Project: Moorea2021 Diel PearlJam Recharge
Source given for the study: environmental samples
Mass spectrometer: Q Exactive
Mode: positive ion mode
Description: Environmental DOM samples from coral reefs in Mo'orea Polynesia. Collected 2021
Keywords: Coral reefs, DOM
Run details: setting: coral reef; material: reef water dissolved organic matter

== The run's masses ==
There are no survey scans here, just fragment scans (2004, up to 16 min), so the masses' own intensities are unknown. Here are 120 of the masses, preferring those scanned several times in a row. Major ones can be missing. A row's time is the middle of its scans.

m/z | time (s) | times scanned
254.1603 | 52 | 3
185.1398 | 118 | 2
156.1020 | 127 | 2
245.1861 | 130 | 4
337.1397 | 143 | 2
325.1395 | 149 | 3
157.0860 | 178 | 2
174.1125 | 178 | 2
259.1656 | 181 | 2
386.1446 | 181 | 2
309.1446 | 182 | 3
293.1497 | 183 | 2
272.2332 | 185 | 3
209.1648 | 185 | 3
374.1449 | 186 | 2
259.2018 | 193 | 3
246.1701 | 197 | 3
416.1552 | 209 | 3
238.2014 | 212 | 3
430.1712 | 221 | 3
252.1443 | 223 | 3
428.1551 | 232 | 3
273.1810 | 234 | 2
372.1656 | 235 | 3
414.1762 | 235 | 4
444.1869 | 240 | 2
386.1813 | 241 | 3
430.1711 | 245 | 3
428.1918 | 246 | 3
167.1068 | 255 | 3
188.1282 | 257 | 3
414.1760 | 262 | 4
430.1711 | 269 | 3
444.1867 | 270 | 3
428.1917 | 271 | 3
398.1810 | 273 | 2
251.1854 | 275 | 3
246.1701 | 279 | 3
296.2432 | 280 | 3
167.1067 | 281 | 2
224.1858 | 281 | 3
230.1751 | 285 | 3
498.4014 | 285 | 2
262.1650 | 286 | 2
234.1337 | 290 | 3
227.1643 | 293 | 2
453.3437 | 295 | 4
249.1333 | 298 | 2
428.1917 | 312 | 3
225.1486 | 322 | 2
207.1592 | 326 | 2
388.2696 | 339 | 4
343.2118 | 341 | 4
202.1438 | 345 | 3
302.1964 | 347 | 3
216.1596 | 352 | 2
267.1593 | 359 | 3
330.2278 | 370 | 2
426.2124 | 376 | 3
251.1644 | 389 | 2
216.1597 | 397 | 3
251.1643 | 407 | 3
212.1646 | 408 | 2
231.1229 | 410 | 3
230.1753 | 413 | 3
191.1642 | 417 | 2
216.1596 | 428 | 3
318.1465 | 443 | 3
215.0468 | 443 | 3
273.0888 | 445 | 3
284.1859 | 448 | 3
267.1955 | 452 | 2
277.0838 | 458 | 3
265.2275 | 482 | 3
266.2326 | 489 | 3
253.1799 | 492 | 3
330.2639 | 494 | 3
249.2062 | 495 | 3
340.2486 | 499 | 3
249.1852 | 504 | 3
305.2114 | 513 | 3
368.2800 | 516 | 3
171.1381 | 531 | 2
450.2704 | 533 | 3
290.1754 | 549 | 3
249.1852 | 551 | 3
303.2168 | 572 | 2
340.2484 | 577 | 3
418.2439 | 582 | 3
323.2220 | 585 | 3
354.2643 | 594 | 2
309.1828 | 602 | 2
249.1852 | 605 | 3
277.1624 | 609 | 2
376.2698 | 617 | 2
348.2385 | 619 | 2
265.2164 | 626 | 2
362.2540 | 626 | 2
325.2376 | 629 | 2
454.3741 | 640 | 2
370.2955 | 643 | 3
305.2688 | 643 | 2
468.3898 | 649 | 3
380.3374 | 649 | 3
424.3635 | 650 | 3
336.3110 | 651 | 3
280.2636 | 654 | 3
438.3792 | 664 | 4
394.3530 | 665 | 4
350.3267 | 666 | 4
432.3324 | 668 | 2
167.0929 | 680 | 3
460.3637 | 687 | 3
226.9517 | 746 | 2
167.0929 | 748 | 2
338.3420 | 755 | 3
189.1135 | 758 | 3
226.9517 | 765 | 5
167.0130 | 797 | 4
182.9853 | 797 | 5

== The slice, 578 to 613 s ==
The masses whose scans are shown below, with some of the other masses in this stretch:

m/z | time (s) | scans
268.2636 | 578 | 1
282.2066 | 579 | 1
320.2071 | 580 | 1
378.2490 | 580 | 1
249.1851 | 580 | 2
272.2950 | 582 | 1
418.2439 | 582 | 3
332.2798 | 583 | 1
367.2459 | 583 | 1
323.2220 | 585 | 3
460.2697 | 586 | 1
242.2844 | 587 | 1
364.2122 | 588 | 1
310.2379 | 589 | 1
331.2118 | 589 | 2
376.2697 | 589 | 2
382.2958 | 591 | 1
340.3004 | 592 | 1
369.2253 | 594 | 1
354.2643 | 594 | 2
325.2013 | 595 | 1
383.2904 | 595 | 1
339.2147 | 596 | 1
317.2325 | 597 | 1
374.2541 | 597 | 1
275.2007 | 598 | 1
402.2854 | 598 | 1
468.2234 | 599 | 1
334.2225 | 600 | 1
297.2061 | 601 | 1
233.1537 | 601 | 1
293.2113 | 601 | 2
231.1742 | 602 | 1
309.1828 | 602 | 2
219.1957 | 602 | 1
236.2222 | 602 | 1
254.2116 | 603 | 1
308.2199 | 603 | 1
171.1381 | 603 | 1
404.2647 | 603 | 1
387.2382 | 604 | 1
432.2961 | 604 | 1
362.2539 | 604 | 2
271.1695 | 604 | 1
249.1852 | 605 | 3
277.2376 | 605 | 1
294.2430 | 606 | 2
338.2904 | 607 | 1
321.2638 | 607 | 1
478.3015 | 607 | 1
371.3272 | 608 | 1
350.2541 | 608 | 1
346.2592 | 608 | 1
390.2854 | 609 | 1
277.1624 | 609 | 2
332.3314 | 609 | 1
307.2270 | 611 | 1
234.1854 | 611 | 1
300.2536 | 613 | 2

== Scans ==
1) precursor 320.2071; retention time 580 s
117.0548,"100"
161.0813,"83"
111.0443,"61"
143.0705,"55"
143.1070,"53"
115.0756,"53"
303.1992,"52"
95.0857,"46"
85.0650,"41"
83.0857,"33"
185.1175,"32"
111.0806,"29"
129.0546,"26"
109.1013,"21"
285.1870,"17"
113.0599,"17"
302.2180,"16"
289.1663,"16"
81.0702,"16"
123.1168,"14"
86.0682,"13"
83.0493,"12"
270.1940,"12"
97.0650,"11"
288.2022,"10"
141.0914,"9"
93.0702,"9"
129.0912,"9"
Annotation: Best ion formula, uncertain: C15H30NO6+.
Candidates for C15H26O6 [M+NH4]+, with the chance of each:
- 0.13 ascr#3, CC(CCCCC=CC(=O)O)OC1OC(C)C(O)CC1O
- 0.87 not listed
Annotated peaks:
- 81.0702 C6H9+
- 83.0493 C5H7O+
- 83.0857 C6H11+
- 85.0650 C5H9O+
- 93.0702 C7H9+
- 95.0857 C7H11+
- 97.0650 C6H9O+
- 109.1013 C8H13+
- 111.0443 C6H7O2+
- 111.0806 C7H11O+
- 113.0599 C6H9O2+
- 115.0756 C6H11O2+
- 117.0548 C5H9O3+
- 123.1168 C9H15+ (loss of C6H15NO6)
- 129.0546 C6H9O3+ (loss of C9H21NO3)
- 129.0912 C7H13O2+ (loss of C8H17NO4)
- 141.0914 C8H13O2+ (loss of C7H17NO4)
- 143.0705 C7H11O3+ (loss of C8H19NO3)
- 143.1070 C8H15O2+ (loss of C7H15NO4)
- 161.0813 C7H13O4+ (loss of C8H17NO2)
- 185.1175 C10H17O3+ (loss of C5H13NO3)

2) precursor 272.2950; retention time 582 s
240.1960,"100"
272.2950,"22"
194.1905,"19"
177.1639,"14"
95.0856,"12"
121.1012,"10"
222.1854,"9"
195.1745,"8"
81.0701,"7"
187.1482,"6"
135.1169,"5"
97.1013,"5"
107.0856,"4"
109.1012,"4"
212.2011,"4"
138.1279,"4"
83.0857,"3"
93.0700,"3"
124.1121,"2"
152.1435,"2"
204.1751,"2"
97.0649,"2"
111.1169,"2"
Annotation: Formula: undetermined. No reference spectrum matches.

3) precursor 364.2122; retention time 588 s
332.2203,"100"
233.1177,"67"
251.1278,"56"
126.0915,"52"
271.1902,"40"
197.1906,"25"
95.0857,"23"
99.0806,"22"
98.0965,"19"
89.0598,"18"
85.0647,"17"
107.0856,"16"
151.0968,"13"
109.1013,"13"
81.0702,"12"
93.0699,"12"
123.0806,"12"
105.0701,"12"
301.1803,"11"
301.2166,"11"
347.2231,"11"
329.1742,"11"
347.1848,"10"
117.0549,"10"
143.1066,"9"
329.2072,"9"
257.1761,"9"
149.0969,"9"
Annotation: The ion is C20H30NO5+.
Annotated peaks:
- 81.0702 C6H9+
- 85.0647 C5H9O+
- 93.0699 C7H9+
- 95.0857 C7H11+
- 99.0806 C6H11O+
- 105.0701 C8H9+
- 107.0856 C8H11+
- 109.1013 C8H13+
- 117.0549 C5H9O3+
- 123.0806 C8H11O+
- 143.1066 C8H15O2+
- 149.0969 C10H13O+
- 151.0968 C6H15O4+
- 197.1906 C13H25O+ (loss of C7H5NO4)
- 233.1177 C14H17O3+ (loss of C6H13NO2)
- 251.1278 C14H19O4+ (loss of C6H11NO)
- 271.1902 C15H27O4+ (loss of C5H3NO)
- 301.1803 C19H25O3+ (loss of CH5NO2)
- 329.1742 C20H25O4+ (loss of H2O + NH3)
- 347.1848 C20H27O5+ (loss of NH3)

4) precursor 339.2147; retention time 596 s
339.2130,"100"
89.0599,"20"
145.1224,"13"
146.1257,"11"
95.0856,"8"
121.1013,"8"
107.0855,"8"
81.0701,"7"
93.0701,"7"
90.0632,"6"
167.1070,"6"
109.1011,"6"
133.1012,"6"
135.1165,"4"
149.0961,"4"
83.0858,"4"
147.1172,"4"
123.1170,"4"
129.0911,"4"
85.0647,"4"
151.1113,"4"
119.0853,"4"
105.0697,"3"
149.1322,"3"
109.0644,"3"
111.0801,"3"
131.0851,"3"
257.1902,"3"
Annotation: [M+Na]+ of C17H32O5; a weak lead is 7-(10-hydroxydecoxy)-7-oxoheptanoic acid, O=C(O)CCCCCC(=O)OCCCCCCCCCCO or something close to it. Another ion of the same compound would help confirm this.
Annotated peaks:
- 81.0701 C6H9+
- 83.0858 C6H11+
- 85.0647 C5H9O+
- 93.0701 C7H9+
- 95.0856 C7H11+
- 105.0697 C8H9+
- 107.0855 C8H11+
- 109.0644 C7H9O+
- 109.1011 C8H13+
- 111.0801 C7H11O+
- 119.0853 C9H11+
- 121.1013 C9H13+
- 123.1170 C9H15+
- 129.0911 C7H13O2+
- 131.0851 C10H11+
- 133.1012 C10H13+
- 135.1165 C10H15+
- 145.1224 C8H17O2+ (loss of C9H15NaO3)
- 147.1172 C11H15+
- 149.0961 C10H13O+
- 149.1322 C11H17+
- 151.1113 C10H15O+
- 167.1070 C10H15O2+
- 339.2130 C17H32NaO5+ (precursor)

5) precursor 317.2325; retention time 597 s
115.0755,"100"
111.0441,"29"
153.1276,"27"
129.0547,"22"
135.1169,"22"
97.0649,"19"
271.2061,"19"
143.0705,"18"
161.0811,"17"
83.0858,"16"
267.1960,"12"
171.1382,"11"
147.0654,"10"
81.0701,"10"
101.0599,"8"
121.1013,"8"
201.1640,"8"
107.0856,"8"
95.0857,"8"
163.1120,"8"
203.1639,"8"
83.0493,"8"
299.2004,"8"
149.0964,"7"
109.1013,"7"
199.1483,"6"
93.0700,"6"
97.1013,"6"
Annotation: Comes out with scan 4, and together they fit one molecule, C17H32O5, as [M+Na]+ there and [M+H]+ here. [M+H]+ of C17H32O5; a weak lead is 7-(10-hydroxydecoxy)-7-oxoheptanoic acid, O=C(O)CCCCCC(=O)OCCCCCCCCCCO or something close to it.
Candidates for C17H32O5 [M+H]+, with the chance of each:
- 0.21 7-(10-hydroxydecoxy)-7-oxoheptanoic acid, O=C(O)CCCCCC(=O)OCCCCCCCCCCO
- 0.79 not listed
Annotated peaks:
- 81.0701 C6H9+
- 83.0493 C5H7O+
- 83.0858 C6H11+
- 93.0700 C7H9+
- 95.0857 C7H11+
- 97.0649 C6H9O+
- 97.1013 C7H13+
- 101.0599 C5H9O2+
- 107.0856 C8H11+
- 109.1013 C8H13+
- 111.0441 C6H7O2+
- 115.0755 C6H11O2+
- 121.1013 C9H13+
- 129.0547 C6H9O3+ (loss of C11H24O2)
- 135.1169 C10H15+
- 143.0705 C7H11O3+ (loss of C10H22O2)
- 147.0654 C6H11O4+ (loss of C11H22O)
- 149.0964 C10H13O+
- 153.1276 C10H17O+ (loss of C7H16O4)
- 161.0811 C7H13O4+ (loss of C10H20O)
- 163.1120 C11H15O+
- 171.1382 C10H19O2+ (loss of C7H14O3)
- 199.1483 C15H19+
- 201.1640 C15H21+
- 203.1639 C11H23O3+ (loss of C6H10O2)
- 267.1960 C16H27O3+

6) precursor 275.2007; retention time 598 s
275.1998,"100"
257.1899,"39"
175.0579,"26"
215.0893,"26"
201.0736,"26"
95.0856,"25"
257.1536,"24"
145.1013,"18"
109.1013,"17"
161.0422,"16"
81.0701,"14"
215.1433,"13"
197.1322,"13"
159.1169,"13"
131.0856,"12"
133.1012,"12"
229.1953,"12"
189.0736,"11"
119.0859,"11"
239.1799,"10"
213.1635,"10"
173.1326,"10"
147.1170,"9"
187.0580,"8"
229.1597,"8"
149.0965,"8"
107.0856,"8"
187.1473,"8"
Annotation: The ion is C18H27O2+.
Annotated peaks:
- 81.0701 C6H9+ (loss of C12H18O2)
- 95.0856 C7H11+ (loss of C11H16O2)
- 107.0856 C8H11+ (loss of C10H16O2)
- 109.1013 C8H13+ (loss of C10H14O2)
- 119.0859 C9H11+ (loss of C9H16O2)
- 131.0856 C10H11+ (loss of C8H16O2)
- 133.1012 C10H13+ (loss of C8H14O2)
- 145.1013 C11H13+ (loss of C7H14O2)
- 147.1170 C11H15+ (loss of C7H12O2)
- 149.0965 C10H13O+ (loss of C8H14O)
- 159.1169 C12H15+ (loss of C6H12O2)
- 173.1326 C13H17+ (loss of C5H10O2)
- 197.1322 C15H17+
- 213.1635 C16H21+ (loss of C2H6O2)
- 215.1433 C15H19O+ (loss of C3H8O)
- 229.1597 C16H21O+ (loss of C2H6O)
- 229.1953 C17H25+ (loss of CH2O2)
- 239.1799 C18H23+ (loss of 2 H2O)
- 257.1899 C18H25O+ (loss of H2O)
- 275.1998 C18H27O2+ (precursor)

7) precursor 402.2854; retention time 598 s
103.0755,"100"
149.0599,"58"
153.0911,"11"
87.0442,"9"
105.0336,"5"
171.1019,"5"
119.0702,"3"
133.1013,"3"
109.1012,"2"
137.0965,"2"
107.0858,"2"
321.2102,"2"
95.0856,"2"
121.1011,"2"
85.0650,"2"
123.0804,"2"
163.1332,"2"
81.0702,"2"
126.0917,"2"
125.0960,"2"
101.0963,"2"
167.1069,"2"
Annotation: Best ion formula, uncertain: C21H40NO6+.
Annotated peaks:
- 87.0442 C4H7O2+
- 103.0755 C5H11O2+
- 105.0336 C7H5O+
- 149.0599 C9H9O2+
- 153.0911 C9H13O2+
- 171.1019 C9H15O3+

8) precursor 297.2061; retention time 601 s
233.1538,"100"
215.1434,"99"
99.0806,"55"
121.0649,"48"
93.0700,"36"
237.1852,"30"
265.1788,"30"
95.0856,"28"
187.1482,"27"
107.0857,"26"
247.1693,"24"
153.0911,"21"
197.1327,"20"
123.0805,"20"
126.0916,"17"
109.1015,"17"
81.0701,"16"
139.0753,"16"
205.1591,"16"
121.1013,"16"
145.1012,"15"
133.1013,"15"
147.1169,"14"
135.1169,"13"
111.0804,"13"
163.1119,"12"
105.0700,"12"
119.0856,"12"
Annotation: The ion is C17H29O4+.
Annotated peaks:
- 81.0701 C6H9+
- 93.0700 C7H9+
- 95.0856 C7H11+
- 99.0806 C6H11O+ (loss of C11H18O3)
- 105.0700 C8H9+ (loss of C9H20O4)
- 107.0857 C8H11+ (loss of C9H18O4)
- 109.1015 C8H13+ (loss of C9H16O4)
- 111.0804 C7H11O+ (loss of C10H18O3)
- 119.0856 C9H11+ (loss of C8H18O4)
- 121.0649 C8H9O+ (loss of C9H20O3)
- 121.1013 C9H13+ (loss of C8H16O4)
- 123.0805 C8H11O+ (loss of C9H18O3)
- 133.1013 C10H13+ (loss of C7H16O4)
- 135.1169 C10H15+ (loss of C7H14O4)
- 139.0753 C8H11O2+ (loss of C9H18O2)
- 145.1012 C11H13+
- 147.1169 C11H15+ (loss of C6H14O4)
- 153.0911 C9H13O2+ (loss of C8H16O2)
- 163.1119 C11H15O+ (loss of C6H14O3)
- 187.1482 C14H19+
- 197.1327 C15H17+
- 205.1591 C14H21O+ (loss of C3H8O3)
- 215.1434 C15H19O+
- 233.1538 C15H21O2+
- 237.1852 C15H25O2+ (loss of C2H4O2)
- 247.1693 C16H23O2+

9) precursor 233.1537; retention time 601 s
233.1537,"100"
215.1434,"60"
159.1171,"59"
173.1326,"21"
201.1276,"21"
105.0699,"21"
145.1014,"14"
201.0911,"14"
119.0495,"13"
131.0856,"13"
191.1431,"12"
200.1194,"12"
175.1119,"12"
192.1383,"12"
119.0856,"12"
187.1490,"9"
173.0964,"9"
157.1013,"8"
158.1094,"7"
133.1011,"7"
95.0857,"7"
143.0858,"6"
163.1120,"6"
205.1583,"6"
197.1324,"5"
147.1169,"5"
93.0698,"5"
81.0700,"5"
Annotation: The ion is C15H21O2+.
Annotated peaks:
- 81.0700 C6H9+ (loss of C9H12O2)
- 93.0698 C7H9+ (loss of C8H12O2)
- 95.0857 C7H11+ (loss of C8H10O2)
- 105.0699 C8H9+ (loss of C7H12O2)
- 119.0495 C8H7O+ (loss of C7H14O)
- 119.0856 C9H11+ (loss of C6H10O2)
- 131.0856 C10H11+ (loss of C5H10O2)
- 133.1011 C10H13+ (loss of C5H8O2)
- 143.0858 C11H11+ (loss of C4H10O2)
- 145.1014 C11H13+ (loss of C4H8O2)
- 147.1169 C11H15+ (loss of C4H6O2)
- 157.1013 C12H13+ (loss of C3H8O2)
- 158.1094 C12H14+•
- 159.1171 C12H15+ (loss of C3H6O2)
- 163.1120 C11H15O+ (loss of C4H6O)
- 173.0964 C12H13O+ (loss of C3H8O)
- 173.1326 C13H17+ (loss of C2H4O2)
- 175.1119 C12H15O+ (loss of C3H6O)
- 187.1490 C14H19+ (loss of CH2O2)
- 191.1431 C13H19O+ (loss of C2H2O)
- 197.1324 C15H17+ (loss of 2 H2O)
- 200.1194 C14H16O+•
- 201.1276 C14H17O+ (loss of CH4O)
- 205.1583 C14H21O+ (loss of CO)
- 215.1434 C15H19O+ (loss of H2O)
- 233.1537 C15H21O2+ (precursor)

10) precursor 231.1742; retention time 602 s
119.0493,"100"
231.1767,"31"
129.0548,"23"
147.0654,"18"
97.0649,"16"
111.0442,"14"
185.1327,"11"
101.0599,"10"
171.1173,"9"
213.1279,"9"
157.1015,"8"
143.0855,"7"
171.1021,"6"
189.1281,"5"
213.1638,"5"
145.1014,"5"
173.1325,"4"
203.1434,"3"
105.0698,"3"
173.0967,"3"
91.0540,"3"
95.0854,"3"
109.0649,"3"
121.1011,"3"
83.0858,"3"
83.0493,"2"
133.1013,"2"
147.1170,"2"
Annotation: The ion is C16H23O+.
Annotated peaks:
- 97.0649 C6H9O+ (loss of C10H14)
- 119.0493 C8H7O+ (loss of C8H16)
- 143.0855 C11H11+ (loss of C5H12O)
- 145.1014 C11H13+ (loss of C5H10O)
- 157.1015 C12H13+ (loss of C4H10O)
- 171.1173 C13H15+ (loss of C3H8O)
- 185.1327 C14H17+ (loss of C2H6O)
- 189.1281 C13H17O+ (loss of C3H6)
- 213.1638 C16H21+ (loss of H2O)
- 231.1767 C16H23O+ (precursor)

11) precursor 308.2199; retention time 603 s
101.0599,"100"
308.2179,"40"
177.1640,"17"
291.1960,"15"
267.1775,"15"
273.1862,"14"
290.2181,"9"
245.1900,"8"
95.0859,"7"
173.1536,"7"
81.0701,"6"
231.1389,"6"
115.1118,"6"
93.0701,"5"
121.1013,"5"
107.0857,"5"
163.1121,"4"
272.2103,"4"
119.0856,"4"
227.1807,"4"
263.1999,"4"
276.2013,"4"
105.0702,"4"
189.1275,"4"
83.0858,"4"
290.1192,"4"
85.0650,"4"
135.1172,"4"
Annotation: The ion is C16H31NNaO3+. Another ion of the same compound would help confirm this.
Annotated peaks:
- 81.0701 C6H9+
- 93.0701 C7H9+
- 95.0859 C7H11+
- 101.0599 C5H9O2+
- 107.0857 C8H11+
- 115.1118 C7H15O+ (loss of C9H16NNaO2)
- 119.0856 C9H11+
- 121.1013 C9H13+
- 163.1121 C11H15O+
- 173.1536 C10H21O2+ (loss of C6H10NNaO)
- 177.1640 C13H21+
- 308.2179 C16H31NNaO3+ (precursor)

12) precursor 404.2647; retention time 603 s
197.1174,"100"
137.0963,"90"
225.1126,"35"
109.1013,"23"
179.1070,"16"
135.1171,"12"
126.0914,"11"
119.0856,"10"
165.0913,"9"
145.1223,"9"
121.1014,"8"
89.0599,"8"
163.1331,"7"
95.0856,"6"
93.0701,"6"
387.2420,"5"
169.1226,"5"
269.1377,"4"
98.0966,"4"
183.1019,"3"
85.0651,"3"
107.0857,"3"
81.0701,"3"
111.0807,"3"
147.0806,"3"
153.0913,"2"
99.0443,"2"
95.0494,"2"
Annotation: Ion C20H38NO7+, likely [M+NH4]+ of C20H34O7; structure open.
Annotated peaks:
- 89.0599 C4H9O2+
- 93.0701 C7H9+
- 95.0856 C7H11+
- 109.1013 C8H13+
- 119.0856 C9H11+
- 121.1014 C9H13+
- 135.1171 C10H15+
- 137.0963 C9H13O+
- 145.1223 C8H17O2+
- 163.1331 C8H19O3+
- 165.0913 C10H13O2+
- 169.1226 C10H17O2+
- 179.1070 C11H15O2+
- 197.1174 C11H17O3+

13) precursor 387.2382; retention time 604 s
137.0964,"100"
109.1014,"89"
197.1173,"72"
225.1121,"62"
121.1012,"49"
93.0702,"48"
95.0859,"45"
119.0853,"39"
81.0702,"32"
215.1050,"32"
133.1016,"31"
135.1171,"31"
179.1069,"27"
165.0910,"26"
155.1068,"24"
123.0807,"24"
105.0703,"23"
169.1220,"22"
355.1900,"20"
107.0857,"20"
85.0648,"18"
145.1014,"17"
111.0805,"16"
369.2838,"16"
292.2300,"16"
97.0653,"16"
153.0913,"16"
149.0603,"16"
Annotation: Appears at about the same time as scan 12, and the two masses fit one molecule, C20H34O7, as [M+NH4]+ there and [M+H]+ here. That would make the ion C20H35O7+.
Annotated peaks:
- 81.0702 C6H9+
- 85.0648 C5H9O+
- 93.0702 C7H9+
- 95.0859 C7H11+
- 97.0653 C6H9O+
- 105.0703 C8H9+
- 107.0857 C8H11+
- 109.1014 C8H13+
- 111.0805 C7H11O+
- 119.0853 C9H11+
- 121.1012 C9H13+
- 123.0807 C8H11O+
- 133.1016 C10H13+
- 135.1171 C10H15+
- 137.0964 C9H13O+
- 145.1014 C11H13+
- 149.0603 C9H9O2+
- 153.0913 C9H13O2+
- 155.1068 C9H15O2+
- 165.0910 C10H13O2+
- 169.1220 C10H17O2+
- 179.1069 C11H15O2+
- 197.1173 C11H17O3+ (loss of C9H18O4)
- 225.1121 C12H17O4+ (loss of C8H18O3)

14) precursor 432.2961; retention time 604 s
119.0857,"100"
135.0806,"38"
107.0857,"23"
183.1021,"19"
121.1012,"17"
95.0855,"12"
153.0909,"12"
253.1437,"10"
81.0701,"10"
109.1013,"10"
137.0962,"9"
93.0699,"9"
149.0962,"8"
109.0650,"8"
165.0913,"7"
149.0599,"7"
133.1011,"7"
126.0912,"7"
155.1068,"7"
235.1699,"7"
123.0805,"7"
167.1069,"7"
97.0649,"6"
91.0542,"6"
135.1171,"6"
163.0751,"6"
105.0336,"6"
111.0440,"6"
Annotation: Ion C22H42NO7+, likely [M+NH4]+ of C22H38O7; structure open.
Annotated peaks:
- 81.0701 C6H9+
- 91.0542 C7H7+
- 93.0699 C7H9+
- 95.0855 C7H11+
- 97.0649 C6H9O+
- 105.0336 C7H5O+
- 107.0857 C8H11+
- 109.0650 C7H9O+
- 109.1013 C8H13+
- 111.0440 C6H7O2+
- 119.0857 C9H11+
- 121.1012 C9H13+
- 123.0805 C8H11O+
- 133.1011 C10H13+
- 135.0806 C9H11O+
- 135.1171 C10H15+
- 137.0962 C9H13O+
- 149.0599 C9H9O2+
- 149.0962 C10H13O+
- 153.0909 C9H13O2+
- 155.1068 C9H15O2+
- 163.0751 C10H11O2+
- 165.0913 C10H13O2+
- 167.1069 C10H15O2+
- 183.1021 C10H15O3+
- 235.1699 C15H23O2+

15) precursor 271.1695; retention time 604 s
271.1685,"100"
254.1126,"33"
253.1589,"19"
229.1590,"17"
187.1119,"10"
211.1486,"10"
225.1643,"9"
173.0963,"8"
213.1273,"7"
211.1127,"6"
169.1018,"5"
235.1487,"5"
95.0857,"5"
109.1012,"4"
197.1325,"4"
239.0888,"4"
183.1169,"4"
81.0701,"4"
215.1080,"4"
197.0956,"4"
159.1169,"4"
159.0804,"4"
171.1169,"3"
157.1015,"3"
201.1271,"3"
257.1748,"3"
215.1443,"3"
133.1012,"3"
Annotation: The ion is C18H23O2+.
Annotated peaks:
- 81.0701 C6H9+ (loss of C12H14O2)
- 95.0857 C7H11+ (loss of C11H12O2)
- 109.1012 C8H13+ (loss of C10H10O2)
- 133.1012 C10H13+ (loss of C8H10O2)
- 157.1015 C12H13+ (loss of C6H10O2)
- 159.0804 C11H11O+ (loss of C7H12O)
- 159.1169 C12H15+ (loss of C6H8O2)
- 169.1018 C13H13+ (loss of C5H10O2)
- 171.1169 C13H15+ (loss of C5H8O2)
- 173.0963 C12H13O+ (loss of C6H10O)
- 183.1169 C14H15+ (loss of C4H8O2)
- 187.1119 C13H15O+ (loss of C5H8O)
- 197.0956 C14H13O+ (loss of C4H10O)
- 197.1325 C15H17+ (loss of C3H6O2)
- 201.1271 C14H17O+ (loss of C4H6O)
- 211.1127 C15H15O+ (loss of C3H8O)
- 211.1486 C16H19+ (loss of C2H4O2)
- 213.1273 C15H17O+ (loss of C3H6O)
- 215.1443 C15H19O+ (loss of C3H4O)
- 225.1643 C17H21+ (loss of CH2O2)
- 229.1590 C16H21O+ (loss of C2H2O)
- 235.1487 C18H19+ (loss of 2 H2O)
- 253.1589 C18H21O+ (loss of H2O)
- 271.1685 C18H23O2+ (precursor)

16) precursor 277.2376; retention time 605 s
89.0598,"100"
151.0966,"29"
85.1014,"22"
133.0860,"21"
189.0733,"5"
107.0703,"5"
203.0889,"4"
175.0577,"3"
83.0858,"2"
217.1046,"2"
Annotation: Likely 2-[2-(2-nonoxyethoxy)ethoxy]ethanol, CCCCCCCCCOCCOCCOCCO (C15H32O4, [M+H]+).
Candidates for C15H32O4 [M+H]+, with the chance of each:
- 0.74 2-[2-(2-nonoxyethoxy)ethoxy]ethanol, CCCCCCCCCOCCOCCOCCO
- 0.03 2-[2-[2-(2-methyloctoxy)ethoxy]ethoxy]ethanol, CCCCCCC(C)COCCOCCOCCO
- 0.23 not listed
Annotated peaks:
- 85.1014 C6H13+ (piece *CCCCCC)
- 107.0703 C4H11O3+ (piece *OCCOCCO)
- 151.0966 C6H15O4+ (piece *OCCOCCOCCO)

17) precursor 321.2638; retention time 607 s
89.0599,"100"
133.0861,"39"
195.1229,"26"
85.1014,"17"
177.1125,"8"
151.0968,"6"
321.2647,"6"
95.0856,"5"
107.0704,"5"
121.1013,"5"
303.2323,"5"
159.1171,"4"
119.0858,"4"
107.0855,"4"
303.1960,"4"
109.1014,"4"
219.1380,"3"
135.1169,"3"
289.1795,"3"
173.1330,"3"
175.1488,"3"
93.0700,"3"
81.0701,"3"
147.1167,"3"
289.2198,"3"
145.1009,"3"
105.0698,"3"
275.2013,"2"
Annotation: [M+H]+ of C17H36O5; a weak lead is 2-[2-[2-(2-nonoxyethoxy)ethoxy]ethoxy]ethanol, CCCCCCCCCOCCOCCOCCOCCO or something close to it. Class: Organooxygen compounds.
Candidates for C17H36O5 [M+H]+, with the chance of each:
- 0.20 2-[2-[2-(2-nonoxyethoxy)ethoxy]ethoxy]ethanol, CCCCCCCCCOCCOCCOCCOCCO
- 0.80 not listed
Annotated peaks:
- 85.1014 C6H13+
- 95.0856 C7H11+
- 107.0704 C4H11O3+
- 107.0855 C8H11+
- 119.0858 C9H11+
- 121.1013 C9H13+
- 151.0968 C6H15O4+ (loss of C11H22O)
- 159.1171 C12H15+
- 195.1229 C8H19O5+ (loss of C9H18)
- 321.2647 C17H37O5+ (precursor)

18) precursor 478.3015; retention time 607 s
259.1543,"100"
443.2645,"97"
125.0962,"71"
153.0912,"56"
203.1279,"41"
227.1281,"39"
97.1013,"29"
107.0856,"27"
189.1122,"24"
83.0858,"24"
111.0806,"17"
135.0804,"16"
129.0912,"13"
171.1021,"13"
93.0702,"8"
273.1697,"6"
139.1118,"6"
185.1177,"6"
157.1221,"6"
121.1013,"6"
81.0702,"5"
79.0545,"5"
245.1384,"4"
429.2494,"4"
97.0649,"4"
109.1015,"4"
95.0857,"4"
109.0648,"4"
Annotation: Best ion formula, uncertain: C23H44NO9+.
Annotated peaks:
- 79.0545 C6H7+
- 81.0702 C6H9+
- 83.0858 C6H11+
- 93.0702 C7H9+
- 97.0649 C6H9O+
- 97.1013 C7H13+
- 107.0856 C8H11+
- 111.0806 C7H11O+
- 121.1013 C9H13+
- 125.0962 C8H13O+
- 129.0912 C7H13O2+
- 135.0804 C9H11O+
- 139.1118 C9H15O+
- 153.0912 C9H13O2+
- 157.1221 C9H17O2+
- 171.1021 C9H15O3+
- 185.1177 C10H17O3+
- 189.1122 C9H17O4+
- 203.1279 C10H19O4+
- 227.1281 C12H19O4+
- 245.1384 C12H21O5+
- 259.1543 C13H23O5+
- 273.1697 C14H25O5+
- 429.2494 C22H37O8+
- 443.2645 C23H39O8+ (loss of H2O + NH3)

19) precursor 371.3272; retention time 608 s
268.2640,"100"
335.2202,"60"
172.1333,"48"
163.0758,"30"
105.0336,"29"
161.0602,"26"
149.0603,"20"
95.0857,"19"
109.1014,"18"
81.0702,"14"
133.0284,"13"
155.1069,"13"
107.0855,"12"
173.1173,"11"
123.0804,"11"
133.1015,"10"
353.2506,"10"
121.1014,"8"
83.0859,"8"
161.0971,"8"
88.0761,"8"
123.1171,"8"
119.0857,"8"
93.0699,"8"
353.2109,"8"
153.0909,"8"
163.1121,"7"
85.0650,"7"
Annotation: Best ion formula, uncertain: C21H43N2O3+. This scan alone may not settle the call.
Annotated peaks:
- 81.0702 C6H9+
- 83.0859 C6H11+
- 85.0650 C5H9O+
- 88.0761 C4H10NO+
- 93.0699 C7H9+
- 95.0857 C7H11+
- 105.0336 C7H5O+
- 107.0855 C8H11+
- 109.1014 C8H13+
- 119.0857 C9H11+
- 121.1014 C9H13+
- 123.0804 C8H11O+
- 123.1171 C9H15+
- 133.1015 C10H13+
- 149.0603 C9H9O2+
- 153.0909 C9H13O2+
- 155.1069 C9H15O2+
- 161.0971 C11H13O+
- 163.0758 C10H11O2+
- 163.1121 C11H15O+
- 172.1333 C9H18NO2+ (loss of C12H25NO)
- 173.1173 C9H17O3+ (loss of C12H26N2)
- 268.2640 C17H34NO+ (loss of C4H9NO2)

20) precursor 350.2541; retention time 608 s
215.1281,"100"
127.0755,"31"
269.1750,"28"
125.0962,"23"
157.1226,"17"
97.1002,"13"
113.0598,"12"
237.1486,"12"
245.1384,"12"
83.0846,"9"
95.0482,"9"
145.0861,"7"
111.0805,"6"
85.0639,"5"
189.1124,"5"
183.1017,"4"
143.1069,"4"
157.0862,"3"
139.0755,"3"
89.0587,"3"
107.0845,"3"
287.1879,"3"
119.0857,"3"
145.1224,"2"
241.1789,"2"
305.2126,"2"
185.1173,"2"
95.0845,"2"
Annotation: Ion C17H36NO6+, likely [M+NH4]+ of C17H32O6; structure open.

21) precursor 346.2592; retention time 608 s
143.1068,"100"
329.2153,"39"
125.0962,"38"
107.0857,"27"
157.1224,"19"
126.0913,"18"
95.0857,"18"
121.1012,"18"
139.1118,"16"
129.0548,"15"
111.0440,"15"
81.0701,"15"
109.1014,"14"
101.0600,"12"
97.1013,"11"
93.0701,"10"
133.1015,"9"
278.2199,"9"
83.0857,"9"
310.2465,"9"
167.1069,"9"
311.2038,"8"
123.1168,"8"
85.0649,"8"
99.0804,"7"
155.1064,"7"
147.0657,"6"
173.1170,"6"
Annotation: Ion C18H36NO5+, likely [M+NH4]+ of C18H32O5; structure open.
Annotated peaks:
- 81.0701 C6H9+
- 83.0857 C6H11+
- 85.0649 C5H9O+
- 93.0701 C7H9+
- 95.0857 C7H11+
- 97.1013 C7H13+
- 99.0804 C6H11O+
- 101.0600 C5H9O2+
- 107.0857 C8H11+
- 109.1014 C8H13+
- 111.0440 C6H7O2+
- 121.1012 C9H13+
- 123.1168 C9H15+
- 125.0962 C8H13O+
- 129.0548 C6H9O3+
- 133.1015 C10H13+
- 139.1118 C9H15O+
- 143.1068 C8H15O2+
- 147.0657 C6H11O4+ (loss of C12H25NO)
- 155.1064 C9H15O2+ (loss of C9H21NO3)
- 157.1224 C9H17O2+ (loss of C9H19NO3)
- 167.1069 C10H15O2+
- 173.1170 C9H17O3+ (loss of C9H19NO2)

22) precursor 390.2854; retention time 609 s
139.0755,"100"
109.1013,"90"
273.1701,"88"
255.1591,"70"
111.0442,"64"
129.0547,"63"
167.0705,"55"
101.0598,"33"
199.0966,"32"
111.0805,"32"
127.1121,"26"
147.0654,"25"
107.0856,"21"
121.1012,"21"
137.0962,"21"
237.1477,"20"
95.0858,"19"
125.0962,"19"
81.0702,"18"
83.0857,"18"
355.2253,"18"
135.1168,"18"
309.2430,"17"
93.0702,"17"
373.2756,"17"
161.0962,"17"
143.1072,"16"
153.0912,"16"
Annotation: Best ion formula, uncertain: C20H40NO6+.
Annotated peaks:
- 81.0702 C6H9+
- 83.0857 C6H11+
- 93.0702 C7H9+
- 95.0858 C7H11+
- 101.0598 C5H9O2+
- 107.0856 C8H11+
- 109.1013 C8H13+
- 111.0442 C6H7O2+
- 111.0805 C7H11O+
- 121.1012 C9H13+
- 125.0962 C8H13O+
- 127.1121 C8H15O+
- 129.0547 C6H9O3+
- 135.1168 C10H15+
- 137.0962 C9H13O+
- 139.0755 C8H11O2+
- 143.1072 C8H15O2+
- 147.0654 C6H11O4+
- 153.0912 C9H13O2+
- 161.0962 C11H13O+
- 167.0705 C9H11O3+
- 199.0966 C10H15O4+
- 273.1701 C14H25O5+ (loss of C6H15NO)
- 309.2430 C19H33O3+

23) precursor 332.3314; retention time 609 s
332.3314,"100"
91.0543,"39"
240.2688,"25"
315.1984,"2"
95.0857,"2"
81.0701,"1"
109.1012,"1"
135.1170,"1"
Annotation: The ion is C23H42N+. Class: Benzene and substituted derivatives.
Annotated peaks:
- 91.0543 C7H7+
- 95.0857 C7H11+
- 240.2688 C16H34N+ (loss of C7H8)
- 332.3314 C23H42N+ (precursor)

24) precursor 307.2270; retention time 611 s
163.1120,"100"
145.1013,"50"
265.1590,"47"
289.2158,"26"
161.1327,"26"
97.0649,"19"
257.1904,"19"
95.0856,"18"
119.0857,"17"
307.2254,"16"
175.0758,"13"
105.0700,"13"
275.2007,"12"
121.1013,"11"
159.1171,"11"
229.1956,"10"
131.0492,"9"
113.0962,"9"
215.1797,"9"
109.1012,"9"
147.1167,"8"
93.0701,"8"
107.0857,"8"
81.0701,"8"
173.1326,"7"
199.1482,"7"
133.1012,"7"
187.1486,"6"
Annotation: The ion is C19H31O3+.
Annotated peaks:
- 81.0701 C6H9+
- 93.0701 C7H9+
- 95.0856 C7H11+
- 97.0649 C6H9O+
- 105.0700 C8H9+
- 107.0857 C8H11+
- 109.1012 C8H13+ (loss of C11H18O3)
- 113.0962 C7H13O+ (loss of C12H18O2)
- 119.0857 C9H11+ (loss of C10H20O3)
- 121.1013 C9H13+ (loss of C10H18O3)
- 131.0492 C9H7O+
- 133.1012 C10H13+ (loss of C9H18O3)
- 145.1013 C11H13+ (loss of C8H18O3)
- 147.1167 C11H15+ (loss of C8H16O3)
- 159.1171 C12H15+ (loss of C7H16O3)
- 161.1327 C12H17+ (loss of C7H14O3)
- 163.1120 C11H15O+ (loss of C8H16O2)
- 173.1326 C13H17+ (loss of C6H14O3)
- 187.1486 C14H19+ (loss of C5H12O3)
- 215.1797 C16H23+ (loss of C3H8O3)
- 229.1956 C17H25+ (loss of C2H6O3)
- 257.1904 C18H25O+
- 275.2007 C18H27O2+ (loss of CH4O)
- 289.2158 C19H29O2+ (loss of H2O)
- 307.2254 C19H31O3+ (precursor)

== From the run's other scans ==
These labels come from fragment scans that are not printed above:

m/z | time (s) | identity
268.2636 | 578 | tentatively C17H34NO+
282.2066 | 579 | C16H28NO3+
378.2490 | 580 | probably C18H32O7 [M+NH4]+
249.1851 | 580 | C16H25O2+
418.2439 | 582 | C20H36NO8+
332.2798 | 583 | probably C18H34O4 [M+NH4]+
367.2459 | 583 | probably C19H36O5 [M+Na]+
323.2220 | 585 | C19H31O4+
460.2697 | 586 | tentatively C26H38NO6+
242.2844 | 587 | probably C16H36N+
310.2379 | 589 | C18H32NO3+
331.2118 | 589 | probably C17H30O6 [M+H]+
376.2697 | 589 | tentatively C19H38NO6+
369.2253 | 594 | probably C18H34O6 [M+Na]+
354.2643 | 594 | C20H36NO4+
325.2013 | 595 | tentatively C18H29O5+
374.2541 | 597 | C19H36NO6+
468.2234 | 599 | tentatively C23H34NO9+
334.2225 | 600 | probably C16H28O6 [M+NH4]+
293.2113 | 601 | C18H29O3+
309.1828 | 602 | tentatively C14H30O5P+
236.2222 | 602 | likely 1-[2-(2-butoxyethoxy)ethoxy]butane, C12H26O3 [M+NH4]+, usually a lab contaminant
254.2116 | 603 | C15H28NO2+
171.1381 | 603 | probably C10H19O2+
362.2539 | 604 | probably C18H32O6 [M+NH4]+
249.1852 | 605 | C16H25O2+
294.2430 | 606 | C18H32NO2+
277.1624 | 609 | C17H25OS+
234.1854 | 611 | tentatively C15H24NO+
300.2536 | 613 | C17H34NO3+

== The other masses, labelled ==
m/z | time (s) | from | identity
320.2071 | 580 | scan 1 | tentatively C15H30NO6+
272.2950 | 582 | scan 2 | unknown
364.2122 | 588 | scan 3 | C20H30NO5+
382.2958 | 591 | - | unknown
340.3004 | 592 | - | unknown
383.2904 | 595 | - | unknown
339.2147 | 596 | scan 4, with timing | probably [M+Na]+ of the molecule that gives 317.2325 (tentatively 7-(10-hydroxydecoxy)-7-oxoheptanoic acid or an isomer)
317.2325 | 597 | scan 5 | tentatively 7-(10-hydroxydecoxy)-7-oxoheptanoic acid or an isomer, C17H32O5 [M+H]+
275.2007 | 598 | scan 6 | C18H27O2+
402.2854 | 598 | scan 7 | tentatively C21H40NO6+
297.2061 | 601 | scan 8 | C17H29O4+
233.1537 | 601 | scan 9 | C15H21O2+
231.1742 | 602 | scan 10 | C16H23O+
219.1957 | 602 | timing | probably [M+H]+ of the molecule that gives 236.2222 (likely 1-[2-(2-butoxyethoxy)ethoxy]butane), usually a lab contaminant
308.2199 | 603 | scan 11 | probably C16H31NNaO3+
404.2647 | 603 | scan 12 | probably C20H34O7 [M+NH4]+
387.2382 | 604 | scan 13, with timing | probably [M+H]+ of the molecule that gives 404.2647 (C20H34O7)
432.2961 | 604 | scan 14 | probably C22H38O7 [M+NH4]+
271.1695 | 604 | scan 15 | C18H23O2+
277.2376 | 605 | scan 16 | likely 2-[2-(2-nonoxyethoxy)ethoxy]ethanol, C15H32O4 [M+H]+, usually a lab contaminant
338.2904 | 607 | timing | probably [M+NH4]+ of the molecule that gives 321.2638 (C17H36O5), usually a lab contaminant
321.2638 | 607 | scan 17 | tentatively 2-[2-[2-(2-nonoxyethoxy)ethoxy]ethoxy]ethanol or an isomer, C17H36O5 [M+H]+, usually a lab contaminant
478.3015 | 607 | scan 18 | tentatively C23H44NO9+
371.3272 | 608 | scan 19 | tentatively C21H43N2O3+
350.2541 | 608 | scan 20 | probably C17H32O6 [M+NH4]+
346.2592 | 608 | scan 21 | probably C18H32O5 [M+NH4]+
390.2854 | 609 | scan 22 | tentatively C20H40NO6+
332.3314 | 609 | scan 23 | C23H42N+
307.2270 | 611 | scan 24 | C19H31O3+

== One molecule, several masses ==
- At 597 s, 2 masses probably come from one molecule, tentatively 7-(10-hydroxydecoxy)-7-oxoheptanoic acid or an isomer (C17H32O5): 317.2325 [M+H]+ and 339.2147 [M+Na]+.
- At 602 s, 2 masses probably come from one molecule, likely 1-[2-(2-butoxyethoxy)ethoxy]butane (C12H26O3), usually a lab contaminant: 236.2222 [M+NH4]+ and 219.1957 [M+H]+.
- At 603 s, 2 masses probably come from one molecule, C20H34O7: 404.2647 [M+NH4]+ and 387.2382 [M+H]+.
- At 607 s, 2 masses probably come from one molecule, tentatively 2-[2-[2-(2-nonoxyethoxy)ethoxy]ethoxy]ethanol or an isomer (C17H36O5), usually a lab contaminant: 321.2638 [M+H]+ and 338.2904 [M+NH4]+.